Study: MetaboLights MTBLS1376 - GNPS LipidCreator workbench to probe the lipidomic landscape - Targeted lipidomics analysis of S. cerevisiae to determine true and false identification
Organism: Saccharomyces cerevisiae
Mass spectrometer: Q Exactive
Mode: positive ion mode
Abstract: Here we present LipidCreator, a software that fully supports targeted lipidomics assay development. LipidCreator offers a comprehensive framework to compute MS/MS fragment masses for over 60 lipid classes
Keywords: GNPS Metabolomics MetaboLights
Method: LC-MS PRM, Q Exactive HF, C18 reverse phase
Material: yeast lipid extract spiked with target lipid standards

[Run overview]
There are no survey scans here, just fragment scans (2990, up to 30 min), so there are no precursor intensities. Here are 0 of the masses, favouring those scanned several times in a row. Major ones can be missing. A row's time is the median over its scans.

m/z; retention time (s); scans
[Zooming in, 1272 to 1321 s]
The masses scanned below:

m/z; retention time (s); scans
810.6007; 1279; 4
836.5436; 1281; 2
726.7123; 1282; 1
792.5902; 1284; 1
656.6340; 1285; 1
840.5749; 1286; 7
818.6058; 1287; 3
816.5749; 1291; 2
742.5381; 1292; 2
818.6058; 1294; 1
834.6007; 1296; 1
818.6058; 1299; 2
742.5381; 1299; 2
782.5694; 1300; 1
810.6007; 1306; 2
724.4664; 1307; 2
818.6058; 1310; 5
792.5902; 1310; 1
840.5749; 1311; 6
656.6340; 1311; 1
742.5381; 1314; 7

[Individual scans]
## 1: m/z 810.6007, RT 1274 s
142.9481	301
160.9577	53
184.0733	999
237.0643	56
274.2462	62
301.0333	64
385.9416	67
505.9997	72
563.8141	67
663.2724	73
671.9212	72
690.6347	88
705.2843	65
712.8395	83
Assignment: Lipid: PC 38:4 (C46H84NO8P, [M+H]+).
Annotated peaks: 184.0733 = C5H15NO4P+

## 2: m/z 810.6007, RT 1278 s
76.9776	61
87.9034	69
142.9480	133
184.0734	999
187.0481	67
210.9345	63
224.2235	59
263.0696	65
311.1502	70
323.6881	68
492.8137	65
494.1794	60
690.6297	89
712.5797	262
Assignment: Fragments are those of a phosphatidylcholine. Mass fits PC 38:4, C46H84NO8P, as [M+H]+.
Annotated peaks: 184.0734 = C5H15NO4P+ | 263.0696 = C17H11O3+ | 712.5797 = C45H79NO3P+

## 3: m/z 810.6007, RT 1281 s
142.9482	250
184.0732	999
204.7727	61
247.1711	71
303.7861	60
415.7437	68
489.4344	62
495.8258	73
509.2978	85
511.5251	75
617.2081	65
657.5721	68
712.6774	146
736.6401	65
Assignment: phosphatidylcholine; PC 38:4; C46H84NO8P; [M+H]+. Only the total of carbons and double bonds is known.
Annotated peaks: 184.0732 = C5H15NO4P+ | 511.5251 = C37H67+

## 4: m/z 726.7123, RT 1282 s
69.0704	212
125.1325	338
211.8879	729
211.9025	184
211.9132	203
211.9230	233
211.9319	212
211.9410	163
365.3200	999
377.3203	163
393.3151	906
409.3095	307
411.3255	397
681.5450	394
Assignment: Likely formula C49H88O2 ([M+NH4]+, ion C49H92NO2+).

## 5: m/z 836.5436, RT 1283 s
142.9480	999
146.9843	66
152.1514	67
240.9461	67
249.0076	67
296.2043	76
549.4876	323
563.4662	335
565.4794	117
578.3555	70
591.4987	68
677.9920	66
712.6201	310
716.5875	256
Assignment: Ion formula probably C46H79NO10P+. Much of the strong signal is not assigned to this ion.

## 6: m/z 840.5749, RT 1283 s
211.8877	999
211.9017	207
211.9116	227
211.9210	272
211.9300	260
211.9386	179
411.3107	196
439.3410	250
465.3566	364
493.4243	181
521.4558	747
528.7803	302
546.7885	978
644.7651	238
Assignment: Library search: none. No confident formula.

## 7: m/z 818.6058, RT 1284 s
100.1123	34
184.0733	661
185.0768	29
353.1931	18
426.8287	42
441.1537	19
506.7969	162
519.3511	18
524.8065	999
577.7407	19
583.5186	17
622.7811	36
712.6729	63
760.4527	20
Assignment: Lipid: PC O-40:7 (C48H84NO7P, [M+H]+).
Annotated peaks: 184.0733 = C5H15NO4P+

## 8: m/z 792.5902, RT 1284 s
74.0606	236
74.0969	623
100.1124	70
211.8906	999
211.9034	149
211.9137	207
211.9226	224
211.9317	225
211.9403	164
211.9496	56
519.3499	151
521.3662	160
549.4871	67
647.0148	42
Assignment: Ion formula probably C46H83NO7P+. Much of the strong signal is not assigned to this ion.

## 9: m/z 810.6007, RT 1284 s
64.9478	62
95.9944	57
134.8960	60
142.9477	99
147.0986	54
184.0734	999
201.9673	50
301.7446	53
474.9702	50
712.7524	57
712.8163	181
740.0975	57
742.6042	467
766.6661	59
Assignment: Fragments are those of a phosphatidylcholine. Mass fits PC 38:4, C46H84NO8P, as [M+H]+.
Annotated peaks: 184.0734 = C5H15NO4P+

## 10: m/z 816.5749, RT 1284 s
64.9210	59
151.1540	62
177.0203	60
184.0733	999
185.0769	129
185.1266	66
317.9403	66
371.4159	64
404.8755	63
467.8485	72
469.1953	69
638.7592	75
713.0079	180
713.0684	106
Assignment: Probably PC 36:3;O2, C44H82NO10P, as [M+H]+.
Annotated peaks: 184.0733 = C5H15NO4P+

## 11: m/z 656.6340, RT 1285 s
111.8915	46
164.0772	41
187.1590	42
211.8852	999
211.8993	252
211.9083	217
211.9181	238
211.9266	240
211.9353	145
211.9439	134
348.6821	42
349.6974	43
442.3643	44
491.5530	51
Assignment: Reads as inorganic or metal-containing ion.

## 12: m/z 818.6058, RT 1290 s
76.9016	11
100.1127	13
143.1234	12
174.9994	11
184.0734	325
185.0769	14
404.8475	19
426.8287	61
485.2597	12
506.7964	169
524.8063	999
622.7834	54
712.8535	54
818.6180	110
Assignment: Ion formula probably C48H85NO7P+. This spectrum alone may not be enough to confirm it. Much of the strong signal is not assigned to this ion.

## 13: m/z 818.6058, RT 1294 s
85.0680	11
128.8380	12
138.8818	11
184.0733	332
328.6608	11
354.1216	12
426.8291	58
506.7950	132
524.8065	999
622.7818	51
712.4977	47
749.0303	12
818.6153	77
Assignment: Ion formula probably C48H85NO7P+. This spectrum alone may not be enough to confirm it. Much of the strong signal is not assigned to this ion.

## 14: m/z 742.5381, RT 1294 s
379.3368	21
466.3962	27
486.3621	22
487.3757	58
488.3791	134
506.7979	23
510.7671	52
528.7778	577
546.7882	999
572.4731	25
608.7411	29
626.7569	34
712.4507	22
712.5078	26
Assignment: Ion formula probably C41H77NO8P+. This spectrum alone may not be enough to confirm it.

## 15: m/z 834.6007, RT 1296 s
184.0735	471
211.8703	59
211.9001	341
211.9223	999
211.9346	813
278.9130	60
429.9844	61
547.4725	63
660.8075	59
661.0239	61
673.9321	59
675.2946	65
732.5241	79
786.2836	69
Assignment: Ion formula probably C48H85NO8P+. This scan alone may not settle the call. Much of the strong signal is not assigned to this ion.

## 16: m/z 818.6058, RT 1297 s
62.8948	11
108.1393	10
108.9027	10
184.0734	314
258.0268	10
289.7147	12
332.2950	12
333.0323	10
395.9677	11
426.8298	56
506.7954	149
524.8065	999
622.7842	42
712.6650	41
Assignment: Ion formula probably C48H85NO7P+. This spectrum alone may not be enough to confirm it. Much of the strong signal is not assigned to this ion.

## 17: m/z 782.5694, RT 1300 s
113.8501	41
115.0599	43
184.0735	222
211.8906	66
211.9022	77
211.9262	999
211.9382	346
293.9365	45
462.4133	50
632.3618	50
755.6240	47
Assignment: Ion formula probably C44H81NO8P+. Much of the strong signal is not assigned to this ion.

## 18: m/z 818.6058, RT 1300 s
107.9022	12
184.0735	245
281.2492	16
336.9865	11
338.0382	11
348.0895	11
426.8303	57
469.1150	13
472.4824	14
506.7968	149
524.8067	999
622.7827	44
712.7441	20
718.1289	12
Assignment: Ion formula probably C48H85NO7P+. This spectrum alone may not be enough to confirm it. Much of the strong signal is not assigned to this ion.

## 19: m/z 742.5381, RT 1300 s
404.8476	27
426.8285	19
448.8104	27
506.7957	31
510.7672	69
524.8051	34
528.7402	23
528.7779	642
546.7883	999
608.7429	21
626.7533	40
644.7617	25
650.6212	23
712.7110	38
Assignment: Ion formula probably C41H77NO8P+. This spectrum alone may not be enough to confirm it. Much of the strong signal is not assigned to this ion.

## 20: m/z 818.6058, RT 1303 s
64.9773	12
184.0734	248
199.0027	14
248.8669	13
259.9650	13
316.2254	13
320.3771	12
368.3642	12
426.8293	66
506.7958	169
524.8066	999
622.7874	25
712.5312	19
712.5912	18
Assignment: Ion formula probably C48H85NO7P+. This spectrum alone may not be enough to confirm it. Much of the strong signal is not assigned to this ion.

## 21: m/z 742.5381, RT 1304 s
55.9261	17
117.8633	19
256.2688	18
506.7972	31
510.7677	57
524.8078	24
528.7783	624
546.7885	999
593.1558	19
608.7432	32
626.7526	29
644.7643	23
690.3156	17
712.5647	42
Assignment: Ion formula probably C41H77NO8P+. This spectrum alone may not be enough to confirm it. Much of the strong signal is not assigned to this ion.

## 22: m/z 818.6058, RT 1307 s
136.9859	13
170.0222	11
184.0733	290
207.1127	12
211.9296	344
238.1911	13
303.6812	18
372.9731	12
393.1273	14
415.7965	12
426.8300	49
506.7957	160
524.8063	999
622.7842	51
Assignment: Ion formula probably C48H85NO7P+. This spectrum alone may not be enough to confirm it. Much of the strong signal is not assigned to this ion.

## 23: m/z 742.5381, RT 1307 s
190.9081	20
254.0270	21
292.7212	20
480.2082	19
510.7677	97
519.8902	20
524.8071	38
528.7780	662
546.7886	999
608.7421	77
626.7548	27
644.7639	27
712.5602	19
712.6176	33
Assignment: Ion formula probably C41H77NO8P+. This spectrum alone may not be enough to confirm it. Much of the strong signal is not assigned to this ion.

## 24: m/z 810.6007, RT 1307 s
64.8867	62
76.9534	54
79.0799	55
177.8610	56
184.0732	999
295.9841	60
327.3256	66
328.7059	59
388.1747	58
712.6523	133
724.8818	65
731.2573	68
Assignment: Level 3: PC 38:4 | C46H84NO8P | [M+H]+.
Annotated peaks: 184.0732 = C5H15NO4P+ | 327.3256 = C21H43O2+

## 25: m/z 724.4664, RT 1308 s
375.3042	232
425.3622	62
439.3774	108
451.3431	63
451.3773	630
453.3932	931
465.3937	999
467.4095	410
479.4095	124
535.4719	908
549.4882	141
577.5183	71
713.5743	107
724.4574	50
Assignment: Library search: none. Formula candidates: C36H70NO11S+, score 0.29.

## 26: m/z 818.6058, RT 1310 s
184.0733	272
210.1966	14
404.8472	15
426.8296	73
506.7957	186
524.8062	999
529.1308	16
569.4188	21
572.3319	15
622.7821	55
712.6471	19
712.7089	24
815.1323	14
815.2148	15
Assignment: Ion formula probably C48H85NO7P+. This spectrum alone may not be enough to confirm it. Much of the strong signal is not assigned to this ion.

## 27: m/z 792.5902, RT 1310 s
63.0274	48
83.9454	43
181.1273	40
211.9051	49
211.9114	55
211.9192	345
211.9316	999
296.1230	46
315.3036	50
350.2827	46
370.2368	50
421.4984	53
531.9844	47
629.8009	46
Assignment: Ion formula probably C46H83NO7P+. Much of the strong signal is not assigned to this ion.

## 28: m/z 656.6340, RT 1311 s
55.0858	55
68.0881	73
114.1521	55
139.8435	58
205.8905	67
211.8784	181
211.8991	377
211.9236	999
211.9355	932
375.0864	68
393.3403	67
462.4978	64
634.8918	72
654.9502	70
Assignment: Reads as inorganic or metal-containing ion.

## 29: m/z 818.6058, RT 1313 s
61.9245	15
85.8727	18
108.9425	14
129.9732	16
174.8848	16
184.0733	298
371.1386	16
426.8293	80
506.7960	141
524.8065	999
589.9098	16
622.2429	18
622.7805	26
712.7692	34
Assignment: Ion formula probably C48H85NO7P+. This scan alone may not settle the call. Much of the strong signal is not assigned to this ion.

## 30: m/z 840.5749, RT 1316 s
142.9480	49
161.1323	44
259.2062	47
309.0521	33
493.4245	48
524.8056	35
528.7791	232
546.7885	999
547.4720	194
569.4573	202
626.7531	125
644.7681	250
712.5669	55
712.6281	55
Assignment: Ion formula probably C46H83NO10P+. This scan alone may not settle the call. Much of the strong signal is not assigned to this ion.

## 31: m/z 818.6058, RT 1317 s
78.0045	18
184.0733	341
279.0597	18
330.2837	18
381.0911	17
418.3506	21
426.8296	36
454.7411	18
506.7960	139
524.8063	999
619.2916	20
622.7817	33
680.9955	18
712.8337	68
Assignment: Ion formula probably C48H85NO7P+. This scan alone may not settle the call. Much of the strong signal is not assigned to this ion.

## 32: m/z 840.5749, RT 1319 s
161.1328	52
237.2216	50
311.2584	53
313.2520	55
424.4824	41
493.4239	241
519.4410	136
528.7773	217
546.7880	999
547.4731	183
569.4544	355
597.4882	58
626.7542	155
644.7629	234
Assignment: Ion formula probably C46H83NO10P+. This scan alone may not settle the call. Much of the strong signal is not assigned to this ion.

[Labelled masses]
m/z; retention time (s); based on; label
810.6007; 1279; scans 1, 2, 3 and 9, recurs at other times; PC 38:4, C46H84NO8P [M+H]+ (perhaps background, or a peak's tail)
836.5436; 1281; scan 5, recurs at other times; tentatively C46H79NO10P+ (the spectrum may be mixed) (perhaps background, or a peak's tail)
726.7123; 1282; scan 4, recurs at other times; probably C49H88O2 [M+NH4]+ (perhaps background, or a peak's tail)
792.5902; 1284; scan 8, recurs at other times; tentatively C46H83NO7P+ (the spectrum may be mixed) (perhaps background, or a peak's tail)
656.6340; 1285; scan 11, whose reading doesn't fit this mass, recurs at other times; not assigned (perhaps background, or a peak's tail)
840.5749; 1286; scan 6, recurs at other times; not assigned (perhaps background, or a peak's tail)
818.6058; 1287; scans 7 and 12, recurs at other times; PC O-40:7, C48H84NO7P [M+H]+ (perhaps background, or a peak's tail)
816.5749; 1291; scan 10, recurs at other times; likely PC 36:3;O2, C44H82NO10P [M+H]+ (perhaps background, or a peak's tail)
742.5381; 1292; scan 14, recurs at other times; tentatively C41H77NO8P+ (perhaps background, or a peak's tail)
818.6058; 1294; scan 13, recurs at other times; tentatively C48H85NO7P+ (the spectrum may be mixed) (perhaps background, or a peak's tail)
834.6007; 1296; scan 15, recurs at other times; tentatively C48H85NO8P+ (the spectrum may be mixed) (perhaps background, or a peak's tail)
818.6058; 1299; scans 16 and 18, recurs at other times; tentatively C48H85NO7P+ (the spectrum may be mixed) (perhaps background, or a peak's tail)
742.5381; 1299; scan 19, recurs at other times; tentatively C41H77NO8P+ (the spectrum may be mixed) (perhaps background, or a peak's tail)
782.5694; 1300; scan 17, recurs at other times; tentatively C44H81NO8P+ (the spectrum may be mixed) (perhaps background, or a peak's tail)
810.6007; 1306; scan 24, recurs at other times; PC 38:4, C46H84NO8P [M+H]+ (perhaps background, or a peak's tail)
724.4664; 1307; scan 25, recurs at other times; not assigned (perhaps background, or a peak's tail)
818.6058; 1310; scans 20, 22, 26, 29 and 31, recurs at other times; tentatively C48H85NO7P+ (the spectrum may be mixed) (perhaps background, or a peak's tail)
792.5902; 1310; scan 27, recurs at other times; tentatively C46H83NO7P+ (the spectrum may be mixed) (perhaps background, or a peak's tail)
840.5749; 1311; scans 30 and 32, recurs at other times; tentatively C46H83NO10P+ (the spectrum may be mixed) (perhaps background, or a peak's tail)
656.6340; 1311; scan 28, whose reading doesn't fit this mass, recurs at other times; not assigned (perhaps background, or a peak's tail)
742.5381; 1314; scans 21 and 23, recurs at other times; tentatively C41H77NO8P+ (the spectrum may be mixed) (perhaps background, or a peak's tail)